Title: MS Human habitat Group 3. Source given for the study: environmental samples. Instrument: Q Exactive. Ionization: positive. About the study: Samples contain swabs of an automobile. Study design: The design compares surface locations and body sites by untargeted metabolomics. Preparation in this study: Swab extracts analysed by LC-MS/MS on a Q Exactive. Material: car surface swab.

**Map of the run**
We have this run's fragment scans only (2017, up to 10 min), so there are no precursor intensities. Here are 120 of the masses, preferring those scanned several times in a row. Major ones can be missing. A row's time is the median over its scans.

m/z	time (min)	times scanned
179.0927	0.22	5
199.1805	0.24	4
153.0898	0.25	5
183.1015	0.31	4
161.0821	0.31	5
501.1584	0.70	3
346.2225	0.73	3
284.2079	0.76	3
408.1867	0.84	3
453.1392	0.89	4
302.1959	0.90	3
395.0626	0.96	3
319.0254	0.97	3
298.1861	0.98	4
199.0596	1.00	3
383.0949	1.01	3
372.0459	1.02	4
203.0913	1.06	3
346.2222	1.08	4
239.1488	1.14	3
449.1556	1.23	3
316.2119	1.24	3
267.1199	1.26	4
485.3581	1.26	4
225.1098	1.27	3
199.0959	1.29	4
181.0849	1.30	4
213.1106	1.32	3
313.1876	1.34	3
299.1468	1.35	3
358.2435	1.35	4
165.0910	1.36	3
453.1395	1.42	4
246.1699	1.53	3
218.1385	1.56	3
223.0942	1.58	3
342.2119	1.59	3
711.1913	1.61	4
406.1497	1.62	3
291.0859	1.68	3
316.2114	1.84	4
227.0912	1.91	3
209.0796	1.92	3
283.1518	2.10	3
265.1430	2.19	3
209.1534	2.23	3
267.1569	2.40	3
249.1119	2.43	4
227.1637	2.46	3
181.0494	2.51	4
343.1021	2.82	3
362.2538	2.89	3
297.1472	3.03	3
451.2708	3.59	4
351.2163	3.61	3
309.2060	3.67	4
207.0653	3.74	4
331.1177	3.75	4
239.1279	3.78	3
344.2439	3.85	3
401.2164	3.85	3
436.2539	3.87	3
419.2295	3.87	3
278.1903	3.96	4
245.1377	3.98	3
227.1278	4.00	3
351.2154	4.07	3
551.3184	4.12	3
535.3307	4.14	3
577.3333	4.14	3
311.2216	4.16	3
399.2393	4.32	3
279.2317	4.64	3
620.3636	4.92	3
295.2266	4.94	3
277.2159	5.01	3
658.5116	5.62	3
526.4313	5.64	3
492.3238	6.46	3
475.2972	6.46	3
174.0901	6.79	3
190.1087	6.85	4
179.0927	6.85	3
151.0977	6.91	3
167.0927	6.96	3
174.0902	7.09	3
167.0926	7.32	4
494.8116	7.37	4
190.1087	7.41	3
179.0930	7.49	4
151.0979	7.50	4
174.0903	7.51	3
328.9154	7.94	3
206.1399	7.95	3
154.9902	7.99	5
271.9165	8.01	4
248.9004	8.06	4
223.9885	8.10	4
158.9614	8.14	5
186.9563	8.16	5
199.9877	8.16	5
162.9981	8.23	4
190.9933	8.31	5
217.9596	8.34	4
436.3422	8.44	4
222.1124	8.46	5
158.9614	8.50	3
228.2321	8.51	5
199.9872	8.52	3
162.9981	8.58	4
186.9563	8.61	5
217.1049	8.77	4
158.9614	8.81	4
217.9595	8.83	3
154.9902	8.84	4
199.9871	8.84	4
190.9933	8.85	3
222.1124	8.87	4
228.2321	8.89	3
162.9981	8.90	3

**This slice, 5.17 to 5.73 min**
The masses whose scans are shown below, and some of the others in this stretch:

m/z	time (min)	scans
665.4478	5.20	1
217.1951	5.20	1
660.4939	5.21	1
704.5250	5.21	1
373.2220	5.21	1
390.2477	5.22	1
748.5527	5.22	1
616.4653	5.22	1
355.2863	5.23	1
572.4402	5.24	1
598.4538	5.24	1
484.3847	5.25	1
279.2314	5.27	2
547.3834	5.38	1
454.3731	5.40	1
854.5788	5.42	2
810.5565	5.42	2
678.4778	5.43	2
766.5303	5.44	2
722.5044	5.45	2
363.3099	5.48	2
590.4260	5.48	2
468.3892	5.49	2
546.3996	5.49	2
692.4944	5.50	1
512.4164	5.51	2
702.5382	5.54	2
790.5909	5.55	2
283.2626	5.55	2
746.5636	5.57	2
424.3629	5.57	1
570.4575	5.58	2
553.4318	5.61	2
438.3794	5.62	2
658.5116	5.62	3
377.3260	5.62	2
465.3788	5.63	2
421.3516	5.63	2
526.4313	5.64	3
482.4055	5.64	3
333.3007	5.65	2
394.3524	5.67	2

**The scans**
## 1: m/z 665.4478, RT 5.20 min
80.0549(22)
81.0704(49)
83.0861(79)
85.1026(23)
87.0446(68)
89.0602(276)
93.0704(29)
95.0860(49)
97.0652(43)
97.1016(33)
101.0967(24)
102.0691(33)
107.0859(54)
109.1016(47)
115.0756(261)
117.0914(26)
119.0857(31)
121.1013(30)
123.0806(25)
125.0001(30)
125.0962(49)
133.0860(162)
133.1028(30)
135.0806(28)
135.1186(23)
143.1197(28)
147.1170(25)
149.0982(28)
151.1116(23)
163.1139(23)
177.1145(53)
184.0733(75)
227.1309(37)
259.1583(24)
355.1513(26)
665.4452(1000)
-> Ion C32H66NaO12+, likely [M+Na]+ of C32H66O12; structure open. Another ion of the same compound would help confirm this. Confidence 0.79.
Peak formulas, by exact mass: 81.0704 C6H9+ | 83.0861 C6H11+ | 87.0446 C4H7O2+ | 89.0602 C4H9O2+ | 93.0704 C7H9+ | 95.0860 C7H11+ | 97.0652 C6H9O+ | 97.1016 C7H13+ | 101.0967 C6H13O+ | 107.0859 C8H11+ | 109.1016 C8H13+ | 115.0756 C6H11O2+ | 117.0914 C6H13O2+ | 119.0857 C9H11+ | 121.1013 C9H13+ | 123.0806 C8H11O+ | 125.0962 C8H13O+ | 147.1170 C11H15+ | 151.1116 C10H15O+ | 665.4452 C32H66NaO12+ (precursor)

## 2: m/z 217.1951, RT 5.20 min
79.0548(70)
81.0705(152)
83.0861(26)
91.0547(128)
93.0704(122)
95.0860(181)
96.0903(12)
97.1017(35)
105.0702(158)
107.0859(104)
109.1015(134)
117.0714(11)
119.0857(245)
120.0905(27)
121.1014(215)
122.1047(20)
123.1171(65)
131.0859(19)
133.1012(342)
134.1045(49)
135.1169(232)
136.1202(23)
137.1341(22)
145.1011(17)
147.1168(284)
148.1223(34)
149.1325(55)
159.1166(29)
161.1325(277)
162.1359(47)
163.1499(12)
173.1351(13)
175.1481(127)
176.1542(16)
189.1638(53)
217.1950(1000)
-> Ion formula C16H25+; adduct and structure open. Confidence 1.00.
Peak formulas, by exact mass: 79.0548 C6H7+ | 81.0705 C6H9+ | 83.0861 C6H11+ | 91.0547 C7H7+ | 93.0704 C7H9+ | 95.0860 C7H11+ | 97.1017 C7H13+ | 105.0702 C8H9+ | 107.0859 C8H11+ | 109.1015 C8H13+ | 119.0857 C9H11+ | 121.1014 C9H13+ | 123.1171 C9H15+ | 131.0859 C10H11+ | 135.1169 C10H15+ | 145.1011 C11H13+ | 147.1168 C11H15+ | 149.1325 C11H17+ | 159.1166 C12H15+ | 161.1325 C12H17+ | 175.1481 C13H19+ | 189.1638 C14H21+ | 217.1950 C16H25+ (precursor)

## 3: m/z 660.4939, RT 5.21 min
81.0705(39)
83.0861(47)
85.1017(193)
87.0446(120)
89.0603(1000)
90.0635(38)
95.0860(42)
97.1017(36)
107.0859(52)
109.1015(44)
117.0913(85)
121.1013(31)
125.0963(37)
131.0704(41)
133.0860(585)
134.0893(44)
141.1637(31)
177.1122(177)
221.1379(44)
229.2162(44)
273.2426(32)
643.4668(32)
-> Elutes with scan 1, and together they fit one molecule, C32H66O12, as [M+Na]+ there and [M+NH4]+ here. Going by this scan only: Fragments with one fitting formula: 117.0913 C6H13O2+, 107.0859 C8H11+, 89.0603 C4H9O2+, 87.0446 C4H7O2+, 85.1017 C6H13+. Formula: undetermined. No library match.

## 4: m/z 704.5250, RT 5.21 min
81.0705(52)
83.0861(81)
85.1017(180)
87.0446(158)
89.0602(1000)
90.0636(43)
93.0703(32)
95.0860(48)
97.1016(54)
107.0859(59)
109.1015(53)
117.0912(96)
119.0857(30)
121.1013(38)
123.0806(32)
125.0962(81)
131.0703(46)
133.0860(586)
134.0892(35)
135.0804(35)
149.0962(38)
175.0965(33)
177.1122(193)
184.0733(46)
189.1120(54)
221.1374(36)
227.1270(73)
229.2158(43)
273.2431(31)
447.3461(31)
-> Fragments with one fitting formula: 117.0912 C6H13O2+, 109.1015 C8H13+, 107.0859 C8H11+, 97.1016 C7H13+, 89.0602 C4H9O2+, 87.0446 C4H7O2+, 85.1017 C6H13+, 83.0861 C6H11+, 81.0705 C6H9+. Formula: undetermined. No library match.

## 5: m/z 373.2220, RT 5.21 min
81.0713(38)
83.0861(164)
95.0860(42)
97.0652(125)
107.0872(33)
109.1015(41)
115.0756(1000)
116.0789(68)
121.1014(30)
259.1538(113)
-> Ion formula probably C19H33O7+. Confidence 0.84.
Peak formulas, by exact mass: 83.0861 C6H11+ | 95.0860 C7H11+ | 97.0652 C6H9O+ | 109.1015 C8H13+ | 115.0756 C6H11O2+ | 259.1538 C13H23O5+

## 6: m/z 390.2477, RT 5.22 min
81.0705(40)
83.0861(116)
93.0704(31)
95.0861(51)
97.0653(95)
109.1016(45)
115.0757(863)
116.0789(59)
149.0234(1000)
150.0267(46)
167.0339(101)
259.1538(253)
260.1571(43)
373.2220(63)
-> Ion formula probably C19H36NO7+. Confidence 0.81.
Peak formulas, by exact mass: 81.0705 C6H9+ | 83.0861 C6H11+ | 95.0861 C7H11+ | 97.0653 C6H9O+ | 109.1016 C8H13+ | 115.0757 C6H11O2+ | 149.0234 C8H5O3+ | 167.0339 C8H7O4+ | 259.1538 C13H23O5+ | 373.2220 C19H33O7+

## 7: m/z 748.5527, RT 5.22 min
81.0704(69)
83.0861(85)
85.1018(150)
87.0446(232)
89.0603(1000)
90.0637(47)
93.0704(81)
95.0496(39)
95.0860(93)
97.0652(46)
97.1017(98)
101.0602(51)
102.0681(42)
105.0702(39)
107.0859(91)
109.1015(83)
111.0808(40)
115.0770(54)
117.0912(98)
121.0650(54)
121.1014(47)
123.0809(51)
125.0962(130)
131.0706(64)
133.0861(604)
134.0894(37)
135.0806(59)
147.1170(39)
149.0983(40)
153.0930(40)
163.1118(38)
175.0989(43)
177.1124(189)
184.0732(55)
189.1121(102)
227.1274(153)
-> Fragments with one fitting formula: 131.0706 C6H11O3+, 123.0809 C8H11O+, 121.0650 C8H9O+, 117.0912 C6H13O2+, 109.1015 C8H13+, 107.0859 C8H11+, 101.0602 C5H9O2+, 97.1017 C7H13+, 95.0860 C7H11+, 93.0704 C7H9+, 89.0603 C4H9O2+, 87.0446 C4H7O2+, 85.1018 C6H13+, 83.0861 C6H11+, 81.0704 C6H9+. Formula: undetermined. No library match.

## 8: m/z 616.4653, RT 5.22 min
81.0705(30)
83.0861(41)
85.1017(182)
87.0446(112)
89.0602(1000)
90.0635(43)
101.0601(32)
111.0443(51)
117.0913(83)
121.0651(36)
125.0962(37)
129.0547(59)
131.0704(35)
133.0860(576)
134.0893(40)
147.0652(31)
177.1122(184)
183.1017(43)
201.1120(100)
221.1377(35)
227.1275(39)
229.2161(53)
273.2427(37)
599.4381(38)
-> Tentatively CCCCCCCCCCOCCOCCOCCOCCOCCOCCOCCOCCOCCOCCO or a related isomer (C30H62O11, [M+NH4]+). Confidence 0.58. Likely class: Organooxygen compounds.
Peak formulas, by exact mass: 83.0861 C6H11+ | 85.1017 C6H13+ | 87.0446 C4H7O2+ | 89.0602 C4H9O2+ | 111.0443 C6H7O2+ | 117.0913 C6H13O2+ | 129.0547 C6H9O3+ | 177.1122 C8H17O4+ | 183.1017 C10H15O3+ | 201.1120 C10H17O4+ | 229.2161 C14H29O2+

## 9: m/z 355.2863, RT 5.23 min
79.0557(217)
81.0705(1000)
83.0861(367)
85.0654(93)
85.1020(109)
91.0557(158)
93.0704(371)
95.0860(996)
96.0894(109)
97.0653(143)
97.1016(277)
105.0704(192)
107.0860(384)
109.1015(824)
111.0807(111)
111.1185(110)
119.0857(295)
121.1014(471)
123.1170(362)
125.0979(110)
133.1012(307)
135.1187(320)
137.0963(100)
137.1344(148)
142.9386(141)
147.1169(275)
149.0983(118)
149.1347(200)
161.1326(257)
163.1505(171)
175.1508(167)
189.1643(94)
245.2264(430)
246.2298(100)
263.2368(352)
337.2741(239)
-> Ion formula C21H39O4+; adduct and structure open. Confidence 1.00.
Peak formulas, by exact mass: 81.0705 C6H9+ | 83.0861 C6H11+ | 85.0654 C5H9O+ | 85.1020 C6H13+ | 93.0704 C7H9+ | 95.0860 C7H11+ | 97.0653 C6H9O+ | 97.1016 C7H13+ | 105.0704 C8H9+ | 107.0860 C8H11+ | 109.1015 C8H13+ | 111.0807 C7H11O+ | 119.0857 C9H11+ | 121.1014 C9H13+ | 123.1170 C9H15+ | 137.0963 C9H13O+ | 147.1169 C11H15+ | 161.1326 C12H17+ | 189.1643 C14H21+ | 245.2264 C18H29+ | 263.2368 C18H31O+ | 337.2741 C21H37O3+

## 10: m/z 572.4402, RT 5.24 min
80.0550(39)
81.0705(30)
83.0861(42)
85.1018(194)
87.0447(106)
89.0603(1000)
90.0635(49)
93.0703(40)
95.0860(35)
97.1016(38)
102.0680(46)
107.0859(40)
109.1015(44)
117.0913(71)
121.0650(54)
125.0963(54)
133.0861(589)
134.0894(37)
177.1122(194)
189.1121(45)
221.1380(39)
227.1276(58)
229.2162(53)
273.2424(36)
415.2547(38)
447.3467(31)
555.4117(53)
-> Ion C28H62NO10+, likely [M+NH4]+ of C28H58O10; structure open. Confidence 0.97. Likely class: Organooxygen compounds.
Peak formulas, by exact mass: 83.0861 C6H11+ | 85.1018 C6H13+ | 87.0447 C4H7O2+ | 89.0603 C4H9O2+ | 107.0859 C8H11+ | 109.1015 C8H13+ | 117.0913 C6H13O2+ | 121.0650 C8H9O+ | 125.0963 C8H13O+ | 177.1122 C8H17O4+ | 189.1121 C9H17O4+ | 227.1276 C12H19O4+ | 229.2162 C14H29O2+ | 555.4117 C28H59O10+
Ranked candidates for C28H58O10 [M+NH4]+: CCCCCCCCCCOCCOCCOCCOCCOCCOCCOCCOCCOCCO, p=46% | CC(C)CCCCCCCOCCOCCOCCOCCOCCOCCOCCOCCOCCO, p=5% | none of these, p=49%

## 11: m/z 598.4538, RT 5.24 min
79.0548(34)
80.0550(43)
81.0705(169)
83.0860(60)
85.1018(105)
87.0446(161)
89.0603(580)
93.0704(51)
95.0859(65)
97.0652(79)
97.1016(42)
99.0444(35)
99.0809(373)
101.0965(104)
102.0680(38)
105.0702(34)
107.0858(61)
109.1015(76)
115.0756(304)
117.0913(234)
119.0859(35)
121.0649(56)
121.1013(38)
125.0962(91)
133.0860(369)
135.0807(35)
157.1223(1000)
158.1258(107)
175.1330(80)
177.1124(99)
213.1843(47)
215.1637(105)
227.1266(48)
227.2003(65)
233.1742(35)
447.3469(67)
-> Ion formula probably C30H64NO10+. Another ion of the same compound would help confirm this. Confidence 0.56.
Peak formulas, by exact mass: 81.0705 C6H9+ | 83.0860 C6H11+ | 85.1018 C6H13+ | 87.0446 C4H7O2+ | 89.0603 C4H9O2+ | 93.0704 C7H9+ | 95.0859 C7H11+ | 97.0652 C6H9O+ | 97.1016 C7H13+ | 99.0809 C6H11O+ | 101.0965 C6H13O+ | 107.0858 C8H11+ | 109.1015 C8H13+ | 115.0756 C6H11O2+ | 117.0913 C6H13O2+ | 121.0649 C8H9O+ | 125.0962 C8H13O+ | 157.1223 C9H17O2+ | 175.1330 C9H19O3+ | 177.1124 C8H17O4+ | 215.1637 C12H23O3+ | 227.2003 C14H27O2+

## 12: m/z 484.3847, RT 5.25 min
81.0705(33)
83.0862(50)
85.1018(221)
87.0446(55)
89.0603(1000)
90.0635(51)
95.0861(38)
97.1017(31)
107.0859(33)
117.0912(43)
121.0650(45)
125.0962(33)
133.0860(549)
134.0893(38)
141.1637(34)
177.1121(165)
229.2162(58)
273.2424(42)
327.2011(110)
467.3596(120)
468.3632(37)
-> Ion C24H54NO8+, likely [M+NH4]+ of C24H50O8; structure open. Confidence 0.99. Likely class: Organooxygen compounds.
Peak formulas, by exact mass: 83.0862 C6H11+ | 85.1018 C6H13+ | 87.0446 C4H7O2+ | 89.0603 C4H9O2+ | 117.0912 C6H13O2+ | 121.0650 C8H9O+ | 177.1121 C8H17O4+ | 229.2162 C14H29O2+ | 327.2011 C14H31O8+ | 467.3596 C24H51O8+
Ranked candidates for C24H50O8 [M+NH4]+: CCCCCCCCCCOCCOCCOCCOCCOCCOCCOCCO, p=50% | none of these, p=50%

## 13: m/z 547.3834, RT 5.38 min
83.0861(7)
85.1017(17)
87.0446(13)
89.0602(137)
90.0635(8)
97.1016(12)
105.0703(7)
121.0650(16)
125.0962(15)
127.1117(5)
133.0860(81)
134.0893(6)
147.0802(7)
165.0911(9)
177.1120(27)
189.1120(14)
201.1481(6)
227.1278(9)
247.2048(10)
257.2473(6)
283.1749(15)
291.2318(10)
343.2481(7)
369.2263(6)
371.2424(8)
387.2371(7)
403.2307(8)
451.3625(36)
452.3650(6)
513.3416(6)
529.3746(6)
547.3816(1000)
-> Ion formula probably C27H56NaO9+. Another ion of the same compound would help confirm this. Confidence 0.66.
Peak formulas, by exact mass: 83.0861 C6H11+ | 85.1017 C6H13+ | 87.0446 C4H7O2+ | 89.0602 C4H9O2+ | 97.1016 C7H13+ | 105.0703 C8H9+ | 121.0650 C8H9O+ | 125.0962 C8H13O+ | 147.0802 C10H11O+ | 165.0911 C10H13O2+ | 177.1120 C8H17O4+ | 189.1120 C9H17O4+ | 201.1481 C11H21O3+ | 227.1278 C12H19O4+ | 257.2473 C16H33O2+ | 283.1749 C12H27O7+ | 291.2318 C19H31O2+ | 371.2424 C18H36NaO6+ | 387.2371 C18H36NaO7+ | 403.2307 C18H36NaO8+ | 451.3625 C24H51O7+ | 529.3746 C27H54NaO8+ | 547.3816 C27H56NaO9+ (precursor)

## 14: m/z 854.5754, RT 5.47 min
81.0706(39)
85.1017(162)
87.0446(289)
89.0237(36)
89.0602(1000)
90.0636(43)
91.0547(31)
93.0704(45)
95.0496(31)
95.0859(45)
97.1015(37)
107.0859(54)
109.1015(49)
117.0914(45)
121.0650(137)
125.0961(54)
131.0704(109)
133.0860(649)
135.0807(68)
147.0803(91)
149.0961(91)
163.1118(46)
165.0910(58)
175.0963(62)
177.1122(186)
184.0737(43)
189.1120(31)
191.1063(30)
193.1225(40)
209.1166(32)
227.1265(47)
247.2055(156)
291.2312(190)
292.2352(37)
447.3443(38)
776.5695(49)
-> Fragments with one fitting formula: 121.0650 C8H9O+, 107.0859 C8H11+, 89.0602 C4H9O2+, 87.0446 C4H7O2+, 85.1017 C6H13+. Formula: undetermined. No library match.

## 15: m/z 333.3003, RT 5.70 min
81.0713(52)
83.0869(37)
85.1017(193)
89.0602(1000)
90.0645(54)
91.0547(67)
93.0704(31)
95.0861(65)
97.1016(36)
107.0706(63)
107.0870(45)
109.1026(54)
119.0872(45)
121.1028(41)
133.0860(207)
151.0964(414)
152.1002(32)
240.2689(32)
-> Tentatively 2-[2-(2-tridecoxyethoxy)ethoxy]ethanol, CCCCCCCCCCCCCOCCOCCOCCO or a related isomer (C19H40O4, [M+H]+). Confidence 0.61. Likely class: Organooxygen compounds.
Peak formulas, by exact mass: 85.1017 C6H13+ | 91.0547 C7H7+ | 95.0861 C7H11+ | 107.0706 C4H11O3+ | 151.0964 C6H15O4+

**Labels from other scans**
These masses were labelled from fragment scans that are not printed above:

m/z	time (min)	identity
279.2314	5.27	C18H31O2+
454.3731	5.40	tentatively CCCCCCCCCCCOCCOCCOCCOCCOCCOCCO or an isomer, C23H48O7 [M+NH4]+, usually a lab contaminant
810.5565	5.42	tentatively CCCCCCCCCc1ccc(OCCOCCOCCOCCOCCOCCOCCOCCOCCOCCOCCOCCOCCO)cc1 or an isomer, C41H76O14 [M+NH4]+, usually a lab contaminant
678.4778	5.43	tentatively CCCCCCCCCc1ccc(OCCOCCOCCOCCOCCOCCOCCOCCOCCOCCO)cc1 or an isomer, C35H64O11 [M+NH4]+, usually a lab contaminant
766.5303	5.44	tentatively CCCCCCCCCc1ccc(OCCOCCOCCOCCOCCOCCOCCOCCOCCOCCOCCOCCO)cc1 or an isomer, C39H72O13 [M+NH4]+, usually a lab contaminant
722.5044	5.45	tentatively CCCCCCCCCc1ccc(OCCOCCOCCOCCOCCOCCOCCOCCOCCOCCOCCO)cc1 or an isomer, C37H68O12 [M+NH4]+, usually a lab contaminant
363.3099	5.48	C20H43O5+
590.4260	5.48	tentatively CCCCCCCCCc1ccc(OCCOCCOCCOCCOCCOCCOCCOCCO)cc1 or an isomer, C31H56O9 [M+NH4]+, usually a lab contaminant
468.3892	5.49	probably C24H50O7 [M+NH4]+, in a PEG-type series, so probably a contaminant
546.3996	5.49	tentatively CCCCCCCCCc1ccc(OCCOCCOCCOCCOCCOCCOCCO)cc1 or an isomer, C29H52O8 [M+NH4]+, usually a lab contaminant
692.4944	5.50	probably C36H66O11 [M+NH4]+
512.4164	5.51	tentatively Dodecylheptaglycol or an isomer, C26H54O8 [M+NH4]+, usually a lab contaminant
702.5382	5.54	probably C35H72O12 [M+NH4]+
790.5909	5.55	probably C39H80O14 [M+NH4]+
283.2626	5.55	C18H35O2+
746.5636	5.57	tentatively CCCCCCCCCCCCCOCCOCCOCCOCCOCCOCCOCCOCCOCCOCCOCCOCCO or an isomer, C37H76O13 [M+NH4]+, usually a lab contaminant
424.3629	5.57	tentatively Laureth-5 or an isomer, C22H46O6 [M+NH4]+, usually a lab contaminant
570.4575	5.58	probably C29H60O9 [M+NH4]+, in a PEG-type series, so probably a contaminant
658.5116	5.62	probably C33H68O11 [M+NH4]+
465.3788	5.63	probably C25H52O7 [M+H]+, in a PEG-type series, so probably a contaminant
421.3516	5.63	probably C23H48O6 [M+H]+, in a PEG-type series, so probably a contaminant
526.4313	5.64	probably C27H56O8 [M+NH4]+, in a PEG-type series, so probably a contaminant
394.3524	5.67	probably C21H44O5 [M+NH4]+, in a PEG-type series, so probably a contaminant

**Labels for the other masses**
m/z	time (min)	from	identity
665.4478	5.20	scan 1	probably C32H66O12 [M+Na]+
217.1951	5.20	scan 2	C16H25+
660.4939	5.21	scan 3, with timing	probably [M+NH4]+ of the molecule that gives 665.4478 (C32H66O12)
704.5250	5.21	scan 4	unlabelled
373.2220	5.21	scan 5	tentatively C19H33O7+
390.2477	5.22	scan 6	tentatively C19H36NO7+
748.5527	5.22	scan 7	unlabelled
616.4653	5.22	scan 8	tentatively CCCCCCCCCCOCCOCCOCCOCCOCCOCCOCCOCCOCCOCCO or an isomer, C30H62O11 [M+NH4]+, usually a lab contaminant
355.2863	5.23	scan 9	C21H39O4+
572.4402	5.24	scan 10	probably C28H58O10 [M+NH4]+
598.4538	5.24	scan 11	tentatively C30H64NO10+
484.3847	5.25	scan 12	probably C24H50O8 [M+NH4]+
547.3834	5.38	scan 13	tentatively C27H56NaO9+
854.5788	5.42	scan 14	unlabelled
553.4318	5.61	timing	probably [M+H]+ of the molecule that gives 570.4575 (C29H60O9), in a PEG-type series, so probably a contaminant
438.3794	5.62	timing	probably [M+NH4]+ of the molecule that gives 421.3516 (C23H48O6), in a PEG-type series, so probably a contaminant
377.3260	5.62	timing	probably [M+H]+ of the molecule that gives 394.3524 (C21H44O5), in a PEG-type series, so probably a contaminant
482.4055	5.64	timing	probably [M+NH4]+ of the molecule that gives 465.3788 (C25H52O7), in a PEG-type series, so probably a contaminant
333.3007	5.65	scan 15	tentatively 2-[2-(2-tridecoxyethoxy)ethoxy]ethanol or an isomer, C19H40O4 [M+H]+, usually a lab contaminant

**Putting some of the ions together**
- At 5.20 min, 2 masses probably come from one molecule, C32H66O12: 665.4478 [M+Na]+ and 660.4939 [M+NH4]+.
- At 5.58 min, 2 masses probably come from one molecule, C29H60O9, in a PEG-type series, so probably a contaminant: 570.4575 [M+NH4]+ and 553.4318 [M+H]+.
- At 5.63 min, 2 masses probably come from one molecule, C25H52O7, in a PEG-type series, so probably a contaminant: 465.3788 [M+H]+ and 482.4055 [M+NH4]+.
- At 5.63 min, 2 masses probably come from one molecule, C23H48O6, in a PEG-type series, so probably a contaminant: 421.3516 [M+H]+ and 438.3794 [M+NH4]+.
- At 5.67 min, 2 masses probably come from one molecule, C21H44O5, in a PEG-type series, so probably a contaminant: 394.3524 [M+NH4]+ and 377.3260 [M+H]+.